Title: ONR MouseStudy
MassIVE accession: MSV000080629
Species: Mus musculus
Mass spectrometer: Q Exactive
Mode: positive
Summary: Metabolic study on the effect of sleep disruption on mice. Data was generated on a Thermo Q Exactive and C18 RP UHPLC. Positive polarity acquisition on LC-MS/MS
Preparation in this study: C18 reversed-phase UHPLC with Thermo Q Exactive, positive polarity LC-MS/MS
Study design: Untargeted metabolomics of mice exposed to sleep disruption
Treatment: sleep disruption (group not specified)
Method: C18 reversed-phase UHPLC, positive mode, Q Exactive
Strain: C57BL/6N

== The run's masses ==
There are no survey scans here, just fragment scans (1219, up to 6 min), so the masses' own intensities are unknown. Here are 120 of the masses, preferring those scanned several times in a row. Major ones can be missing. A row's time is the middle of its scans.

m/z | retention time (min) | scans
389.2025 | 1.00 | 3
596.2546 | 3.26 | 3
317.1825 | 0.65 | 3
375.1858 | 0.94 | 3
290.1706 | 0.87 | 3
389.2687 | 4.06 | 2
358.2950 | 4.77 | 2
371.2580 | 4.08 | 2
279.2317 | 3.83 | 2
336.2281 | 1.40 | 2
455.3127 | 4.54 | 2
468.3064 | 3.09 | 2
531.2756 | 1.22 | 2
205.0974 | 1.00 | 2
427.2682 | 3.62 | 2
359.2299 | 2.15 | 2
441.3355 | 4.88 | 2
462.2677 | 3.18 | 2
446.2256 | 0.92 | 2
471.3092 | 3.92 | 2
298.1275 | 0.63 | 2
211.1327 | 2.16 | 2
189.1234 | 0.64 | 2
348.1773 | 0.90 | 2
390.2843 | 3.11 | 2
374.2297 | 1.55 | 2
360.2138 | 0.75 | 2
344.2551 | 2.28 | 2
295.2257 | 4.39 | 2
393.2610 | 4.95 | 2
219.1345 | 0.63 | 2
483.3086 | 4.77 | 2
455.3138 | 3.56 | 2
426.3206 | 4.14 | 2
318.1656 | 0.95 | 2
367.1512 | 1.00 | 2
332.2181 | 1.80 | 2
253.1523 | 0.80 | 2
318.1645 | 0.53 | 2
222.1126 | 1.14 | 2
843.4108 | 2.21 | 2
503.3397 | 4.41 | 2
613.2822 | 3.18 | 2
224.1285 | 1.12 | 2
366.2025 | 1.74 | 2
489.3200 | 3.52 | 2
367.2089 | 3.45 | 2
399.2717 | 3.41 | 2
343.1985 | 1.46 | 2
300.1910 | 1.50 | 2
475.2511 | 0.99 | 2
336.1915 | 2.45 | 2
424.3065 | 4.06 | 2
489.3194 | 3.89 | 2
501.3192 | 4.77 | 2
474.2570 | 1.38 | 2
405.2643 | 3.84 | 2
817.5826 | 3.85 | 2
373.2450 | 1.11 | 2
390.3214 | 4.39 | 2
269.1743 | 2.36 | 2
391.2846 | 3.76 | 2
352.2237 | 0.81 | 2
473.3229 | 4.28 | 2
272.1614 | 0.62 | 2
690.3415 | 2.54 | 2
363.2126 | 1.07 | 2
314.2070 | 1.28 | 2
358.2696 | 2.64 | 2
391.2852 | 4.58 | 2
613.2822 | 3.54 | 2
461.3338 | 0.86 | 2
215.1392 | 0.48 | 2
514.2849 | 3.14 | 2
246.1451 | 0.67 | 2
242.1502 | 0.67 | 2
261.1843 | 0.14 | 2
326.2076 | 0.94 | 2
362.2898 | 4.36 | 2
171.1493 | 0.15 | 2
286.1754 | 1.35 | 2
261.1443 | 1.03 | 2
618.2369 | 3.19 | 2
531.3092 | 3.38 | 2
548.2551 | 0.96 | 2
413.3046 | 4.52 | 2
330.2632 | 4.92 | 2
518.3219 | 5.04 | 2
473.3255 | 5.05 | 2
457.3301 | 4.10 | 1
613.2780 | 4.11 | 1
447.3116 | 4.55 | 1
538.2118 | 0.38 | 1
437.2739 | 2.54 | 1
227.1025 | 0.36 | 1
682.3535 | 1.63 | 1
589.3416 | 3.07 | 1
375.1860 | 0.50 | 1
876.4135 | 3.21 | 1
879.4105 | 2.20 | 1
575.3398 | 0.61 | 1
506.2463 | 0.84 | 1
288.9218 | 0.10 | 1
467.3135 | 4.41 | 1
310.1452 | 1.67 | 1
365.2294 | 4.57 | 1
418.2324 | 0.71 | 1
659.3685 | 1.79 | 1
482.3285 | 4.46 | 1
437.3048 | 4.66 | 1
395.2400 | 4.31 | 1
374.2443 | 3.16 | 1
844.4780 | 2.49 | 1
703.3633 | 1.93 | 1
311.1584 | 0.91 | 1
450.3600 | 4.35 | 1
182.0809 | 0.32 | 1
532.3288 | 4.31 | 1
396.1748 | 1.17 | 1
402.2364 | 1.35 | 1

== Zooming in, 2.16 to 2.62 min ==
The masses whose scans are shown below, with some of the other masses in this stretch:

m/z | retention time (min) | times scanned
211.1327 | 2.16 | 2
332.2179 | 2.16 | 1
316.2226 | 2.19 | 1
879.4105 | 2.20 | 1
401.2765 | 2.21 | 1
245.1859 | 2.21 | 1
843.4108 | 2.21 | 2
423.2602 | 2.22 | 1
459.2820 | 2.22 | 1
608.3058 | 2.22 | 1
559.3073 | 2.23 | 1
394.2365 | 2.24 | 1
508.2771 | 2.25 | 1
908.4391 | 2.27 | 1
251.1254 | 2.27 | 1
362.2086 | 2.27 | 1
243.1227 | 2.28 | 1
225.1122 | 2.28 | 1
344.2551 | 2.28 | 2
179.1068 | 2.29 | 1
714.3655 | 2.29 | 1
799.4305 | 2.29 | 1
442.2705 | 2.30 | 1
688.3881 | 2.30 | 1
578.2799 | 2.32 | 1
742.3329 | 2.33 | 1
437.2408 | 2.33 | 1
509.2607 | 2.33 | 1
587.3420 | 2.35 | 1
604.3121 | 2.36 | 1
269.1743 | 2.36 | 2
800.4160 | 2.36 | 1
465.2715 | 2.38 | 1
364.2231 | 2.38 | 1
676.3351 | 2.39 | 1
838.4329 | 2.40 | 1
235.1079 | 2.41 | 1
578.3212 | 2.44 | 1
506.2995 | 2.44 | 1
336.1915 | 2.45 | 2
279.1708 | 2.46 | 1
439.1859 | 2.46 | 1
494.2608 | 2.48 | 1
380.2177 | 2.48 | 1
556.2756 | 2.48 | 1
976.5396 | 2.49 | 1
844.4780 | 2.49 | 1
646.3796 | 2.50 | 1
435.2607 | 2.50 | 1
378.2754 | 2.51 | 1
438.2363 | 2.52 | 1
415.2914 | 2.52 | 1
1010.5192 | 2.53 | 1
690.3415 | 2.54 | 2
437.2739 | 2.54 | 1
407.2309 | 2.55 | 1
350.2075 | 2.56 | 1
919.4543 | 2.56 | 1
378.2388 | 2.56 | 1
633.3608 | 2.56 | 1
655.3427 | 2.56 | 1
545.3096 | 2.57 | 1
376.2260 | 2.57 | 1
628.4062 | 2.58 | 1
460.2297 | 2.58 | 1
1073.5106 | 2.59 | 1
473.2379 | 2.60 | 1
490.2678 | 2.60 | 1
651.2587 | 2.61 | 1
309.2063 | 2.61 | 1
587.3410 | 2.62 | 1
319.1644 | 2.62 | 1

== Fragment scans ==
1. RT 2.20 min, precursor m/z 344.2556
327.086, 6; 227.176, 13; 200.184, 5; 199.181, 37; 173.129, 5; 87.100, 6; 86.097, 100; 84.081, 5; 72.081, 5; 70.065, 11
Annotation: C17H34N3O4+; most likely C17H33N3O4 as [M+H]+. No structure assigned. Confidence 0.96.
Chance of each structure for C17H33N3O4 [M+H]+: Leu-Leu-Val, CC(C)CC(N)C(=O)NC(CC(C)C)C(=O)NC(C(=O)O)C(C)C, p=0.05 | Ile-Leu-Val, CCC(C)C(N)C(=O)NC(CC(C)C)C(=O)NC(C(=O)O)C(C)C, p=0.03 | Leu-Ile-Val, CCC(C)C(NC(=O)C(N)CC(C)C)C(=O)NC(C(=O)O)C(C)C, p=0.03 | other, p=0.89
Peak formulas, by exact mass: 227.176 = C12H23N2O2+ | 199.181 = C11H23N2O+ | 173.129 = C8H17N2O2+ | 86.097 = C5H12N+ | 84.081 = C5H10N+ | 72.081 = C4H10N+ | 70.065 = C4H8N+

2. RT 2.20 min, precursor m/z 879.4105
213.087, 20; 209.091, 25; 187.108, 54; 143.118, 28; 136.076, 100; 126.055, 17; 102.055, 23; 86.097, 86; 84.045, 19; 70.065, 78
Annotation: Low-mass fragments fit 136.076 C8H10NO+, 102.055 C4H8NO2+, 86.097 C5H12N+, 84.045 C4H6NO+, 70.065 C4H8N+. Formula: undetermined. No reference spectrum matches.

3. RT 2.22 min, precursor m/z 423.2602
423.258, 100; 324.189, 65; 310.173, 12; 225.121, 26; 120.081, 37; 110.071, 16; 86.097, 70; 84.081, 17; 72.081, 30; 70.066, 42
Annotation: Ion formula probably C19H36N4NaO5+. Confidence 0.65.
Peak formulas, by exact mass: 423.258 = C19H36N4NaO5+ (precursor) | 324.189 = C14H27N3NaO4+ | 310.173 = C13H25N3NaO4+ | 225.121 = C9H18N2NaO3+ | 120.081 = C8H10N+ | 110.071 = C5H8N3+ | 86.097 = C5H12N+ | 84.081 = C5H10N+ | 72.081 = C4H10N+ | 70.066 = C4H8N+

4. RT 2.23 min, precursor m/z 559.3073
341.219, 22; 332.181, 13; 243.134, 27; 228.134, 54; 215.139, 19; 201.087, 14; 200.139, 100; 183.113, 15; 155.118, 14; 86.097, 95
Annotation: C24H43N6O9+; most likely C24H42N6O9 as [M+H]+. No structure assigned. Confidence 0.90.
Peak formulas, by exact mass: 332.181 = C14H26N3O6+ | 228.134 = C10H18N3O3+ | 215.139 = C10H19N2O3+ | 201.087 = C8H13N2O4+ | 200.139 = C9H18N3O2+ | 183.113 = C9H15N2O2+ | 155.118 = C8H15N2O+ | 86.097 = C5H12N+

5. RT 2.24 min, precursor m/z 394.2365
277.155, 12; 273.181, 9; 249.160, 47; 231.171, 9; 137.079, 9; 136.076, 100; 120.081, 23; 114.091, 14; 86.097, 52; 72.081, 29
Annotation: C20H32N3O5+; most likely C20H31N3O5 as [M+H]+. No structure assigned. Confidence 0.74.
Peak formulas, by exact mass: 277.155 = C15H21N2O3+ | 273.181 = C13H25N2O4+ | 249.160 = C14H21N2O2+ | 231.171 = C11H23N2O3+ | 136.076 = C8H10NO+ | 120.081 = C8H10N+ | 114.091 = C6H12NO+ | 86.097 = C5H12N+ | 72.081 = C4H10N+

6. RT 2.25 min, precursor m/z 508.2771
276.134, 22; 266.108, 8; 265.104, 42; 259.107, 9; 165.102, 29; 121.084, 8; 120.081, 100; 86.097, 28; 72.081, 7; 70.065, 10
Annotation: Ion formula probably C24H38N5O7+. Confidence 0.90.
Peak formulas, by exact mass: 276.134 = C14H18N3O3+ | 265.104 = C9H17N2O7+ | 259.107 = C14H15N2O3+ | 165.102 = C9H13N2O+ | 120.081 = C8H10N+ | 86.097 = C5H12N+ | 72.081 = C4H10N+ | 70.065 = C4H8N+

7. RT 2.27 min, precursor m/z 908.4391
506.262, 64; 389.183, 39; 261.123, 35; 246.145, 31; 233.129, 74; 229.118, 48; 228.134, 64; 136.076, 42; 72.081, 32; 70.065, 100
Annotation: Ion formula probably C40H62N9O15+. Confidence 0.57.
Peak formulas, by exact mass: 261.123 = C14H17N2O3+ | 233.129 = C13H17N2O2+ | 228.134 = C10H18N3O3+ | 136.076 = C8H10NO+ | 72.081 = C4H10N+ | 70.065 = C4H8N+

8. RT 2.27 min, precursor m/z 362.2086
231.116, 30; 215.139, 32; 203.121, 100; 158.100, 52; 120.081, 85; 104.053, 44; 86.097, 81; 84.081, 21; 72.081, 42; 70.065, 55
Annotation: C16H32N3O4S+; most likely C16H31N3O4S as [M+H]+. No structure assigned. A better scan would help confirm this. Confidence 0.74.
Chance of each structure for C16H31N3O4S [M+H]+: Met-Ile-Val, CCC(C)C(NC(=O)C(N)CCSC)C(=O)NC(C(=O)O)C(C)C, p=0.08 | Met-Leu-Val, CSCCC(N)C(=O)NC(CC(C)C)C(=O)NC(C(=O)O)C(C)C, p=0.07 | other, p=0.85
Peak formulas, by exact mass: 231.116 = C10H19N2O2S+ | 215.139 = C10H19N2O3+ | 203.121 = C9H19N2OS+ | 158.100 = C8H16NS+ | 120.081 = C8H10N+ | 104.053 = C4H10NS+ | 86.097 = C5H12N+ | 84.081 = C5H10N+ | 72.081 = C4H10N+ | 70.065 = C4H8N+

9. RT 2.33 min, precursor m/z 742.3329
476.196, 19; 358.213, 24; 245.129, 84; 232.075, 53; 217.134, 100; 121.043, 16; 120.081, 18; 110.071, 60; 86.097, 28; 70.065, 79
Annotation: Best formula C33H51N5O12S as [M+H]+; not identified further.
Peak formulas, by exact mass: 245.129 = C14H17N2O2+ | 217.134 = C13H17N2O+ | 121.043 = C3H9N2OS+ | 120.081 = C8H10N+ | 110.071 = C5H8N3+ | 86.097 = C5H12N+ | 70.065 = C4H8N+

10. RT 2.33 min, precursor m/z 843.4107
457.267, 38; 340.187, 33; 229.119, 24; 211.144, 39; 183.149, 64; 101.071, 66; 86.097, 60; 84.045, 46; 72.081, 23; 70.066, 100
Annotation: C36H59N8O15+; most likely C36H58N8O15 as [M+H]+. No structure assigned. Confidence 0.94.
Peak formulas, by exact mass: 211.144 = C11H19N2O2+ | 183.149 = C10H19N2O+ | 101.071 = C4H9N2O+ | 86.097 = C5H12N+ | 84.045 = C4H6NO+ | 72.081 = C4H10N+ | 70.066 = C4H8N+

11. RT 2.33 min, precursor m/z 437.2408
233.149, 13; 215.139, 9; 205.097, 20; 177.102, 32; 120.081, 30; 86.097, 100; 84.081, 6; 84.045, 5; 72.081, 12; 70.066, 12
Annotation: C21H33N4O6+; most likely C21H32N4O6 as [M+H]+. No structure assigned. Confidence 0.93. Class: Polypeptides.
Peak formulas, by exact mass: 233.149 = C10H21N2O4+ | 215.139 = C10H19N2O3+ | 205.097 = C11H13N2O2+ | 177.102 = C10H13N2O+ | 120.081 = C8H10N+ | 86.097 = C5H12N+ | 84.081 = C5H10N+ | 84.045 = C4H6NO+ | 72.081 = C4H10N+ | 70.066 = C4H8N+

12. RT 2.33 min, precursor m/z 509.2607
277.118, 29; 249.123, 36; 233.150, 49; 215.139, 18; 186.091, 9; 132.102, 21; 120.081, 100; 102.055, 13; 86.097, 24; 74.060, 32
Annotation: C24H37N4O8+; most likely C24H36N4O8 as [M+H]+. No structure assigned. Confidence 0.95.
Peak formulas, by exact mass: 277.118 = C14H17N2O4+ | 249.123 = C13H17N2O3+ | 233.150 = C10H21N2O4+ | 215.139 = C10H19N2O3+ | 186.091 = C12H12NO+ | 132.102 = C6H14NO2+ | 120.081 = C8H10N+ | 102.055 = C4H8NO2+ | 86.097 = C5H12N+ | 74.060 = C3H8NO+

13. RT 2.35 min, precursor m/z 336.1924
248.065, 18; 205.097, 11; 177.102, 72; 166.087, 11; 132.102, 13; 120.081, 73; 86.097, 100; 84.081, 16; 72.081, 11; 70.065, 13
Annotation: [M+H]+ of C17H25N3O4; a weak lead is Leu-Gly-Phe, CC(C)CC(N)C(=O)NCC(=O)NC(Cc1ccccc1)C(=O)O or something close to it. Confidence 0.51.
Chance of each structure for C17H25N3O4 [M+H]+: Leu-Gly-Phe, CC(C)CC(N)C(=O)NCC(=O)NC(Cc1ccccc1)C(=O)O, p=0.14 | Ile-Gly-Phe, CCC(C)C(N)C(=O)NCC(=O)NC(Cc1ccccc1)C(=O)O, p=0.06 | Gly-Leu-Phe, CC(C)CC(NC(=O)CN)C(=O)NC(Cc1ccccc1)C(=O)O, p=0.05 | other, p=0.75
Peak formulas, by exact mass: 205.097 = C11H13N2O2+ | 177.102 = C10H13N2O+ | 166.087 = C9H12NO2+ | 132.102 = C6H14NO2+ | 120.081 = C8H10N+ | 86.097 = C5H12N+ | 84.081 = C5H10N+ | 72.081 = C4H10N+ | 70.065 = C4H8N+

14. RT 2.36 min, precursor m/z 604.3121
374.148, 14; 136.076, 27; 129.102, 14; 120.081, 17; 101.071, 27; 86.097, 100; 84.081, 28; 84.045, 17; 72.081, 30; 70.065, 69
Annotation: Low-mass fragments fit 136.076 C8H10NO+, 129.102 C6H13N2O+, 120.081 C8H10N+, 101.071 C4H9N2O+, 86.097 C5H12N+, 84.081 C5H10N+, 84.045 C4H6NO+, 72.081 C4H10N+, 70.065 C4H8N+. Formula: undetermined. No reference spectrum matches.

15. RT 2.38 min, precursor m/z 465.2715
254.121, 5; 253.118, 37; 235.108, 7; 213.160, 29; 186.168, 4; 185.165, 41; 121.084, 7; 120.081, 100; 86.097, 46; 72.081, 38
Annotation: Composition C23H37N4O6+; not identified further. Confidence 1.00. Class: Polypeptides.
Peak formulas, by exact mass: 253.118 = C12H17N2O4+ | 235.108 = C12H15N2O3+ | 213.160 = C11H21N2O2+ | 185.165 = C10H21N2O+ | 120.081 = C8H10N+ | 86.097 = C5H12N+ | 72.081 = C4H10N+

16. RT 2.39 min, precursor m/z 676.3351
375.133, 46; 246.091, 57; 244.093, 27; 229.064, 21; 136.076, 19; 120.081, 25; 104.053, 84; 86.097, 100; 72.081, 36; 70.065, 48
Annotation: C28H50N7O10S+; most likely C28H49N7O10S as [M+H]+. No structure assigned. Confidence 0.89. Class: Carboxylic acids and derivatives.
Peak formulas, by exact mass: 136.076 = C8H10NO+ | 120.081 = C8H10N+ | 104.053 = C4H10NS+ | 86.097 = C5H12N+ | 72.081 = C4H10N+ | 70.065 = C4H8N+

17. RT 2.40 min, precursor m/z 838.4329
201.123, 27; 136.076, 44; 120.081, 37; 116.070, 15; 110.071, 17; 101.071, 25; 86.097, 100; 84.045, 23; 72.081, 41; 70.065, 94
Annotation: Low-mass fragments fit 136.076 C8H10NO+, 120.081 C8H10N+, 116.070 C5H10NO2+, 101.071 C4H9N2O+, 86.097 C5H12N+, 84.045 C4H6NO+, 72.081 C4H10N+, 70.065 C4H8N+. Formula: undetermined. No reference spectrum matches.

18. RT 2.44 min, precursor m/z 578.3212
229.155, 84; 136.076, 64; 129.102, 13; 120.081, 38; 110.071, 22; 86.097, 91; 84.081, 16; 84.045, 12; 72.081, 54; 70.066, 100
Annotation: Ion formula probably C28H44N5O8+. Confidence 0.82. Class: Polypeptides.
Peak formulas, by exact mass: 229.155 = C11H21N2O3+ | 136.076 = C8H10NO+ | 129.102 = C6H13N2O+ | 120.081 = C8H10N+ | 110.071 = C5H8N3+ | 86.097 = C5H12N+ | 84.081 = C5H10N+ | 84.045 = C4H6NO+ | 72.081 = C4H10N+ | 70.066 = C4H8N+

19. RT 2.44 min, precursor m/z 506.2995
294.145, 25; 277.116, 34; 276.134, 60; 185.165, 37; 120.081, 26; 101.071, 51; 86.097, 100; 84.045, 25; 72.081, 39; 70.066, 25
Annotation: C25H40N5O6+; most likely C25H39N5O6 as [M+H]+. No structure assigned. Confidence 0.99. Class: Polypeptides.
Chance of each structure for C25H39N5O6 [M+H]+: CCC(C)C(N)C(=O)NC(C(=O)NC(CCC(N)=O)C(=O)NC(Cc1ccccc1)C(=O)O)C(C)C (in silico), p=0.20 | other, p=0.80
Peak formulas, by exact mass: 294.145 = C14H20N3O4+ | 277.116 = C9H17N4O6+ | 276.134 = C14H18N3O3+ | 185.165 = C10H21N2O+ | 120.081 = C8H10N+ | 101.071 = C4H9N2O+ | 86.097 = C5H12N+ | 84.045 = C4H6NO+ | 72.081 = C4H10N+ | 70.066 = C4H8N+

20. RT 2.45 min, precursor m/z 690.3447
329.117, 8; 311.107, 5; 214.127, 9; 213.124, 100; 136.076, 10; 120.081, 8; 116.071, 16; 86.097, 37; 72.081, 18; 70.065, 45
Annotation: Low-mass fragments fit 120.081 C8H10N+, 116.071 C5H10NO2+, 86.097 C5H12N+, 72.081 C4H10N+, 70.065 C4H8N+. Formula: undetermined. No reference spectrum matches.

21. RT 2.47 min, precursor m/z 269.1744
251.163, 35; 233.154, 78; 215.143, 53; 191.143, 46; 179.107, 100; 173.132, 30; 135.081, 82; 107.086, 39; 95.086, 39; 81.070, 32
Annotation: Mass differences fit H2O to 251.163, 2 H2O to 233.154, 3 H2O to 215.143. Low-mass fragments fit 107.086 C8H11+, 95.086 C7H11+, 81.070 C6H9+. Formula: undetermined. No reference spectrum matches.

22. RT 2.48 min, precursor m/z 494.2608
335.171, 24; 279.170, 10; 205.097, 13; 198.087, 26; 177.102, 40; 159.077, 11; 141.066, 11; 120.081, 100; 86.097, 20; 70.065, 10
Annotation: Ion formula probably C23H36N5O7+. Confidence 0.69.
Peak formulas, by exact mass: 335.171 = C16H23N4O4+ | 279.170 = C15H23N2O3+ | 205.097 = C11H13N2O2+ | 198.087 = C8H12N3O3+ | 177.102 = C10H13N2O+ | 159.077 = C6H11N2O3+ | 141.066 = C6H9N2O2+ | 120.081 = C8H10N+ | 86.097 = C5H12N+ | 70.065 = C4H8N+

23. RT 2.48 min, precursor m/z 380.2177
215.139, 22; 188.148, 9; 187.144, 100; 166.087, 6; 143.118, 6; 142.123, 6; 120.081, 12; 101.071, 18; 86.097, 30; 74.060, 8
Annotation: C19H30N3O5+; most likely C19H29N3O5 as [M+H]+. No structure assigned. Confidence 1.00.
Chance of each structure for C19H29N3O5 [M+H]+: Thr-Ile-Phe, CCC(C)C(NC(=O)C(N)C(C)O)C(=O)NC(Cc1ccccc1)C(=O)O, p=0.44 | Thr-Leu-Phe, CC(C)CC(NC(=O)C(N)C(C)O)C(=O)NC(Cc1ccccc1)C(=O)O, p=0.07 | other, p=0.49
Peak formulas, by exact mass: 215.139 = C10H19N2O3+ | 187.144 = C9H19N2O2+ | 166.087 = C9H12NO2+ | 143.118 = C7H15N2O+ | 142.123 = C8H16NO+ | 120.081 = C8H10N+ | 101.071 = C4H9N2O+ | 86.097 = C5H12N+ | 74.060 = C3H8NO+

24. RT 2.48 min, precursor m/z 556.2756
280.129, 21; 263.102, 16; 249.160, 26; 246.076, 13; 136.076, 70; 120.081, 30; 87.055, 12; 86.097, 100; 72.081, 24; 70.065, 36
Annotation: C28H38N5O7+; most likely C28H37N5O7 as [M+H]+. No structure assigned. Confidence 0.98. Class: Polypeptides.
Chance of each structure for C28H37N5O7 [M+H]+: CCC(C)C(N)C(=O)NC(Cc1ccc(O)cc1)C(=O)NC(CC(N)=O)C(=O)NC(Cc1ccccc1)C(=O)O (in silico), p=0.12 | other, p=0.88
Peak formulas, by exact mass: 280.129 = C13H18N3O4+ | 263.102 = C13H15N2O4+ | 249.160 = C14H21N2O2+ | 246.076 = C13H12NO4+ | 136.076 = C8H10NO+ | 120.081 = C8H10N+ | 87.055 = C3H7N2O+ | 86.097 = C5H12N+ | 72.081 = C4H10N+ | 70.065 = C4H8N+

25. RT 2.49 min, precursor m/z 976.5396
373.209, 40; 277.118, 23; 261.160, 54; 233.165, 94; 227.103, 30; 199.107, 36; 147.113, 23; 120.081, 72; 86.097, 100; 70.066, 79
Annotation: Ion formula probably C46H74N9O14+. Confidence 0.78.
Peak formulas, by exact mass: 277.118 = C14H17N2O4+ | 261.160 = C15H21N2O2+ | 233.165 = C14H21N2O+ | 199.107 = C9H15N2O3+ | 147.113 = C6H15N2O2+ | 120.081 = C8H10N+ | 86.097 = C5H12N+ | 70.066 = C4H8N+

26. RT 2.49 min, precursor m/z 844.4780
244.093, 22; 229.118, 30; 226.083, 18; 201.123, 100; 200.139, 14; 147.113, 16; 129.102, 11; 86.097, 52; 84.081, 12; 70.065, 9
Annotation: C37H66N9O13+; most likely C37H65N9O13 as [M+H]+. No structure assigned. Confidence 0.94.
Peak formulas, by exact mass: 201.123 = C9H17N2O3+ | 200.139 = C9H18N3O2+ | 147.113 = C6H15N2O2+ | 129.102 = C6H13N2O+ | 86.097 = C5H12N+ | 84.081 = C5H10N+ | 70.065 = C4H8N+

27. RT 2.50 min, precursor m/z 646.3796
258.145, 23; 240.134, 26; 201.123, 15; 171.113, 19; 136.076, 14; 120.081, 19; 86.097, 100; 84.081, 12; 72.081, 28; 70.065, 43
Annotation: Low-mass fragments fit 120.081 C8H10N+, 86.097 C5H12N+, 84.081 C5H10N+, 72.081 C4H10N+, 70.065 C4H8N+. Formula: undetermined. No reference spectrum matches.

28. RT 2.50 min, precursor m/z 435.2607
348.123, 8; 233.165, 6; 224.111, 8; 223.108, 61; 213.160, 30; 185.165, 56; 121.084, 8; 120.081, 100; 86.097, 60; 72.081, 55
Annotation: C22H35N4O5+; most likely C22H34N4O5 as [M+H]+. No structure assigned. Confidence 1.00. Class: Polypeptides.
Chance of each structure for C22H34N4O5 [M+H]+: CC(C)CC(NC(=O)C(N)C(C)C)C(=O)NC(Cc1ccccc1)C(=O)NCC(=O)O (in silico), p=0.12 | CCC(C)C(NC(=O)C(N)C(C)C)C(=O)NC(Cc1ccccc1)C(=O)NCC(=O)O (in silico), p=0.03 | other, p=0.85
Peak formulas, by exact mass: 233.165 = C14H21N2O+ | 223.108 = C11H15N2O3+ | 213.160 = C11H21N2O2+ | 185.165 = C10H21N2O+ | 120.081 = C8H10N+ | 86.097 = C5H12N+ | 72.081 = C4H10N+

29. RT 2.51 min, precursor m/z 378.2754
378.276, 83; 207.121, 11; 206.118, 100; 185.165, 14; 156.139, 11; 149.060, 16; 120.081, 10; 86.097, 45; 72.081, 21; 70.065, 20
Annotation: Ranked ion formulas (unconfirmed): C21H36N3O3+, score 0.89. If right, neutral C21H35N3O3, [M+H]+. If C21H36N3O3+: peaks explained: 206.118 C12H16NO2+, 185.165 C10H21N2O+, 156.139 C9H18NO+, 149.060 C9H9O2+, 120.081 C8H10N+, 86.097 C5H12N+, 72.081 C4H10N+, 70.065 C4H8N+. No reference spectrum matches.

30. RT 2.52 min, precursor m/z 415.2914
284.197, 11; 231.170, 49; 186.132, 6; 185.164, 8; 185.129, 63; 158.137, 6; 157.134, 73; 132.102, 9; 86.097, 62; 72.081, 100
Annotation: C20H39N4O5+; most likely C20H38N4O5 as [M+H]+. No structure assigned. Confidence 0.99. Class: Polypeptides.
Chance of each structure for C20H38N4O5 [M+H]+: CCC(C)C(NC(=O)C(NC(=O)C(NC(=O)C(C)N)C(C)CC)C(C)C)C(=O)O (in silico), p=0.07 | CCC(C)C(NC(=O)C(C)N)C(=O)NC(C(=O)NC(CC(C)C)C(=O)O)C(C)C (in silico), p=0.03 | other, p=0.90
Peak formulas, by exact mass: 284.197 = C14H26N3O3+ | 231.170 = C11H23N2O3+ | 185.164 = C10H21N2O+ | 185.129 = C9H17N2O2+ | 157.134 = C8H17N2O+ | 132.102 = C6H14NO2+ | 86.097 = C5H12N+ | 72.081 = C4H10N+

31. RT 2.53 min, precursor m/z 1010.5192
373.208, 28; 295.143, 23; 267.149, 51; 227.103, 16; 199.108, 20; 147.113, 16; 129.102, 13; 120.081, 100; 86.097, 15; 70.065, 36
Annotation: Composition C49H72N9O14+; not identified further. Confidence 0.92. Class: Carboxylic acids and derivatives.
Peak formulas, by exact mass: 295.143 = C18H19N2O2+ | 267.149 = C17H19N2O+ | 227.103 = C10H15N2O4+ | 199.108 = C9H15N2O3+ | 147.113 = C6H15N2O2+ | 129.102 = C6H13N2O+ | 120.081 = C8H10N+ | 86.097 = C5H12N+ | 70.065 = C4H8N+

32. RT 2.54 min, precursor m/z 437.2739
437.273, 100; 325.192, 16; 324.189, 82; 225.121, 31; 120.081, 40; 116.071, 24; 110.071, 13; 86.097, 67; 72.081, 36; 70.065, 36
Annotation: Comes out with scan 30, and the two masses fit one molecule, C20H38N4O5, as [M+H]+ there and [M+Na]+ here. That would make the ion C20H38N4NaO5+.
Peak formulas, by exact mass: 437.273 = C20H38N4NaO5+ (precursor) | 324.189 = C14H27N3NaO4+ | 225.121 = C9H18N2NaO3+ | 120.081 = C8H10N+ | 116.071 = C5H10NO2+ | 110.071 = C5H8N3+ | 86.097 = C5H12N+ | 72.081 = C4H10N+ | 70.065 = C4H8N+

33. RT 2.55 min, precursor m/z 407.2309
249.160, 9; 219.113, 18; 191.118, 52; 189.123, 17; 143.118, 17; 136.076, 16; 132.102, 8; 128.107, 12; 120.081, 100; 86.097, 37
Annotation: C20H31N4O5+; most likely C20H30N4O5 as [M+H]+. No structure assigned. Confidence 0.96. Class: Polypeptides.
Chance of each structure for C20H30N4O5 [M+H]+: CCC(C)C(NC(=O)CNC(=O)C(Cc1ccccc1)NC(=O)C(C)N)C(=O)O (in silico), p=0.10 | CC(C)CC(NC(=O)CNC(=O)C(Cc1ccccc1)NC(=O)C(C)N)C(=O)O (in silico), p=0.03 | other, p=0.87
Peak formulas, by exact mass: 249.160 = C14H21N2O2+ | 219.113 = C12H15N2O2+ | 191.118 = C11H15N2O+ | 189.123 = C8H17N2O3+ | 143.118 = C7H15N2O+ | 136.076 = C8H10NO+ | 132.102 = C6H14NO2+ | 128.107 = C7H14NO+ | 120.081 = C8H10N+ | 86.097 = C5H12N+

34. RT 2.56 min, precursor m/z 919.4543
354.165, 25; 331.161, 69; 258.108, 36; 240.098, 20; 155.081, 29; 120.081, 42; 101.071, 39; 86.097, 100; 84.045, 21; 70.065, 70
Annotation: Low-mass fragments fit 120.081 C8H10N+, 101.071 C4H9N2O+, 86.097 C5H12N+, 84.045 C4H6NO+, 70.065 C4H8N+. Formula: undetermined. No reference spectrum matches.

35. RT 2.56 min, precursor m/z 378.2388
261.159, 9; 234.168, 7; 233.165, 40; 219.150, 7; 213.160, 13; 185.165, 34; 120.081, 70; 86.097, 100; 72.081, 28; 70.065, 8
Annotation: C20H32N3O4+; most likely C20H31N3O4 as [M+H]+. No structure assigned. Confidence 1.00.
Chance of each structure for C20H31N3O4 [M+H]+: Ile-Phe-Val, CCC(C)C(N)C(=O)NC(Cc1ccccc1)C(=O)NC(C(=O)O)C(C)C, p=0.23 | Leu-Phe-Val, CC(C)CC(N)C(=O)NC(Cc1ccccc1)C(=O)NC(C(=O)O)C(C)C, p=0.05 | Leu-Val-Phe, CC(C)CC(N)C(=O)NC(C(=O)NC(Cc1ccccc1)C(=O)O)C(C)C, p=0.04 | other, p=0.68
Peak formulas, by exact mass: 261.159 = C15H21N2O2+ | 233.165 = C14H21N2O+ | 219.150 = C13H19N2O+ | 213.160 = C11H21N2O2+ | 185.165 = C10H21N2O+ | 120.081 = C8H10N+ | 86.097 = C5H12N+ | 72.081 = C4H10N+ | 70.065 = C4H8N+

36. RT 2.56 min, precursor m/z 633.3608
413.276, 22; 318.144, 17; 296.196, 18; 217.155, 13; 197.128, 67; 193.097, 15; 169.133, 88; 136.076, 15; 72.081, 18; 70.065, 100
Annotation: C31H49N6O8+; most likely C31H48N6O8 as [M+H]+. No structure assigned. Confidence 0.95.
Chance of each structure for C31H48N6O8 [M+H]+: CC(C)C(NC(=O)C(NC(=O)C(NC(=O)C1CCCN1C(=O)C(Cc1ccc(O)cc1)NC(=O)CN)C(C)C)C(C)C)C(=O)O (in silico), p=0.22 | other, p=0.78
Peak formulas, by exact mass: 413.276 = C20H37N4O5+ | 318.144 = C16H20N3O4+ | 296.196 = C15H26N3O3+ | 217.155 = C10H21N2O3+ | 197.128 = C10H17N2O2+ | 193.097 = C10H13N2O2+ | 169.133 = C9H17N2O+ | 136.076 = C8H10NO+ | 72.081 = C4H10N+ | 70.065 = C4H8N+

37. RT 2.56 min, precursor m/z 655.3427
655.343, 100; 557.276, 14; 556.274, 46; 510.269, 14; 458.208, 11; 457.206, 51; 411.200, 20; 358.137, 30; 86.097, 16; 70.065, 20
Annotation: Elutes with scan 36, and together they fit one molecule, C31H48N6O8, as [M+H]+ there and [M+Na]+ here. So this ion is probably C31H48N6NaO8+.
Peak formulas, by exact mass: 655.343 = C31H48N6NaO8+ (precursor) | 86.097 = C5H12N+ | 70.065 = C4H8N+

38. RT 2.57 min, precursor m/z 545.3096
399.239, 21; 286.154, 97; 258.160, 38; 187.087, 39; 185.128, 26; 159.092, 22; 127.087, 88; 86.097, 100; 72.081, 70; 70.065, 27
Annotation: C27H41N6O6+; most likely C27H40N6O6 as [M+H]+. No structure assigned. Confidence 0.99. Class: Polypeptides.
Peak formulas, by exact mass: 399.239 = C22H31N4O3+ | 286.154 = C16H20N3O2+ | 258.160 = C15H20N3O+ | 187.087 = C11H11N2O+ | 185.128 = C9H17N2O2+ | 159.092 = C10H11N2+ | 127.087 = C6H11N2O+ | 86.097 = C5H12N+ | 72.081 = C4H10N+ | 70.065 = C4H8N+

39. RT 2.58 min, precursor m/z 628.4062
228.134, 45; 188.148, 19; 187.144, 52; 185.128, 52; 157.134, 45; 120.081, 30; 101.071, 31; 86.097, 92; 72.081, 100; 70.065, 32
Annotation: C29H54N7O8+; most likely C29H53N7O8 as [M+H]+. No structure assigned. Confidence 0.96.
Peak formulas, by exact mass: 228.134 = C10H18N3O3+ | 187.144 = C9H19N2O2+ | 185.128 = C9H17N2O2+ | 157.134 = C8H17N2O+ | 120.081 = C8H10N+ | 101.071 = C4H9N2O+ | 86.097 = C5H12N+ | 72.081 = C4H10N+ | 70.065 = C4H8N+

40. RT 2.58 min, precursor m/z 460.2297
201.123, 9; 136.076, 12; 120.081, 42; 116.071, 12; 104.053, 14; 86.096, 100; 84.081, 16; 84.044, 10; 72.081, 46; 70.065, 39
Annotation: Low-mass fragments fit 120.081 C8H10N+, 116.071 C5H10NO2+, 86.096 C5H12N+, 84.081 C5H10N+, 84.044 C4H6NO+, 72.081 C4H10N+, 70.065 C4H8N+. Ranked ion formulas (unconfirmed): C20H34N3O9+, score 0.12. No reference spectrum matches.

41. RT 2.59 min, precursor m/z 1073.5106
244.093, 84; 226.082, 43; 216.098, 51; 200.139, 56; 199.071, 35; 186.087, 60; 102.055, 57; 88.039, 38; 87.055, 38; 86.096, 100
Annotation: Low-mass fragments fit 102.055 C4H8NO2+, 88.039 C3H6NO2+, 87.055 C3H7N2O+, 86.096 C5H12N+. Formula: undetermined. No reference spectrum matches.

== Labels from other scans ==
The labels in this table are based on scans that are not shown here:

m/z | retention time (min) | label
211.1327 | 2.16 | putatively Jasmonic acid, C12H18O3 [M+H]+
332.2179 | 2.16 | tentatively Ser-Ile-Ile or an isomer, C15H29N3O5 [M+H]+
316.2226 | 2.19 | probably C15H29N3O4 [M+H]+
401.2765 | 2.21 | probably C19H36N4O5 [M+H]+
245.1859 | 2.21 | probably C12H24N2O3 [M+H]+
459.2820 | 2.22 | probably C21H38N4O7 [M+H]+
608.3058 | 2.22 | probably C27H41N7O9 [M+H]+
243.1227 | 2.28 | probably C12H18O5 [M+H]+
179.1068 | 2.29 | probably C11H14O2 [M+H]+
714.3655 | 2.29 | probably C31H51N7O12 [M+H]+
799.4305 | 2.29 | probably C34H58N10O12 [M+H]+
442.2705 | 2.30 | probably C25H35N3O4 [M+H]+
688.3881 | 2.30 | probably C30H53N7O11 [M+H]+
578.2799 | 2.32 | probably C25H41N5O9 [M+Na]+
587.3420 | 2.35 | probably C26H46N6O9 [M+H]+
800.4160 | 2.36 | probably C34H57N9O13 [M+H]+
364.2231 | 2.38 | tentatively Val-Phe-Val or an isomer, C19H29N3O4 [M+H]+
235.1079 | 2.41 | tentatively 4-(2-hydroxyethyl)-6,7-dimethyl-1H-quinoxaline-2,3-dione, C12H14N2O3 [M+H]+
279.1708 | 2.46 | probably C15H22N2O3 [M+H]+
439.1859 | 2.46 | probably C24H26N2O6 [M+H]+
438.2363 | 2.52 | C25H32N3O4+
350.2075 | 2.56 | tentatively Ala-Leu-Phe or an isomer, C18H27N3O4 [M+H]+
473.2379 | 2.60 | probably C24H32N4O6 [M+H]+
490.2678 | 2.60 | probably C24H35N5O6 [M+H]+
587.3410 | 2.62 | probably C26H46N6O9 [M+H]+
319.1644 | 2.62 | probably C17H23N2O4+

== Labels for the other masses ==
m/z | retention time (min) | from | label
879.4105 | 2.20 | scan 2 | unknown
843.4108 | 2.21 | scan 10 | probably C36H58N8O15 [M+H]+
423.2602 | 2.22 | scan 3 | tentatively C19H36N4NaO5+
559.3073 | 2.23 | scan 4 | probably C24H42N6O9 [M+H]+
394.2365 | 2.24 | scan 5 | probably C20H31N3O5 [M+H]+
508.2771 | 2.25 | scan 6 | tentatively C24H38N5O7+
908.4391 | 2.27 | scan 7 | tentatively C40H62N9O15+
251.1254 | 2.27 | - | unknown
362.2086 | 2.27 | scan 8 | probably C16H31N3O4S [M+H]+
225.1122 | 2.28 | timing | probably [M+H-H2O]+ of the molecule that gives 243.1227 (C12H18O5)
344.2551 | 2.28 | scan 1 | probably C17H33N3O4 [M+H]+
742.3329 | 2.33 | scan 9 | probably C33H51N5O12S [M+H]+
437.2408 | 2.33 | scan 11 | probably C21H32N4O6 [M+H]+
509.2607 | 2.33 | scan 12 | probably C24H36N4O8 [M+H]+
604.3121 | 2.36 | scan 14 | unknown
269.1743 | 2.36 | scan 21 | unknown
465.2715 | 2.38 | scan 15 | C23H37N4O6+
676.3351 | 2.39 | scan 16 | probably C28H49N7O10S [M+H]+
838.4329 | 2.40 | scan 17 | unknown
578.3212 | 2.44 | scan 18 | tentatively C28H44N5O8+
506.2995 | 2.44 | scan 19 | probably C25H39N5O6 [M+H]+
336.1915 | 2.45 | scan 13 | tentatively Leu-Gly-Phe or an isomer, C17H25N3O4 [M+H]+
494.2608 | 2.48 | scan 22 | tentatively C23H36N5O7+
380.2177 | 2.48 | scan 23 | probably C19H29N3O5 [M+H]+
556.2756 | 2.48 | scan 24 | probably C28H37N5O7 [M+H]+
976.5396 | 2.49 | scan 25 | tentatively C46H74N9O14+
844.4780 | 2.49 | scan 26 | probably C37H65N9O13 [M+H]+
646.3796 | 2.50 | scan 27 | unknown
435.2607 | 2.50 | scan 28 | probably C22H34N4O5 [M+H]+
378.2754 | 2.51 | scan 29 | unknown
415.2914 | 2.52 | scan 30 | probably C20H38N4O5 [M+H]+
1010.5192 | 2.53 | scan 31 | C49H72N9O14+
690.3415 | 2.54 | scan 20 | unknown
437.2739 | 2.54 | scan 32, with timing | probably [M+Na]+ of the molecule that gives 415.2914 (C20H38N4O5)
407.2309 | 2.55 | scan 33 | probably C20H30N4O5 [M+H]+
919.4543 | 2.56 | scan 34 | unknown
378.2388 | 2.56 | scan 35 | probably C20H31N3O4 [M+H]+
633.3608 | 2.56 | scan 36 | probably C31H48N6O8 [M+H]+
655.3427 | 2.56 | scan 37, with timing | probably [M+Na]+ of the molecule that gives 633.3608 (C31H48N6O8)
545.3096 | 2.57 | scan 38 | probably C27H40N6O6 [M+H]+
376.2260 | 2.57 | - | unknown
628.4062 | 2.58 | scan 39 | probably C29H53N7O8 [M+H]+
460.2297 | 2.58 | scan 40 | unknown
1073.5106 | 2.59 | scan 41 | unknown
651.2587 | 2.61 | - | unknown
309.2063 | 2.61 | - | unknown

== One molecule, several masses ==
- At 2.28 min, 2 masses probably come from one molecule, C12H18O5: 243.1227 [M+H]+ and 225.1122 [M+H-H2O]+.
- At 2.52 min, 2 masses probably come from one molecule, C20H38N4O5: 415.2914 [M+H]+ and 437.2739 [M+Na]+.
- At 2.56 min, 2 masses probably come from one molecule, C31H48N6O8: 633.3608 [M+H]+ and 655.3427 [M+Na]+.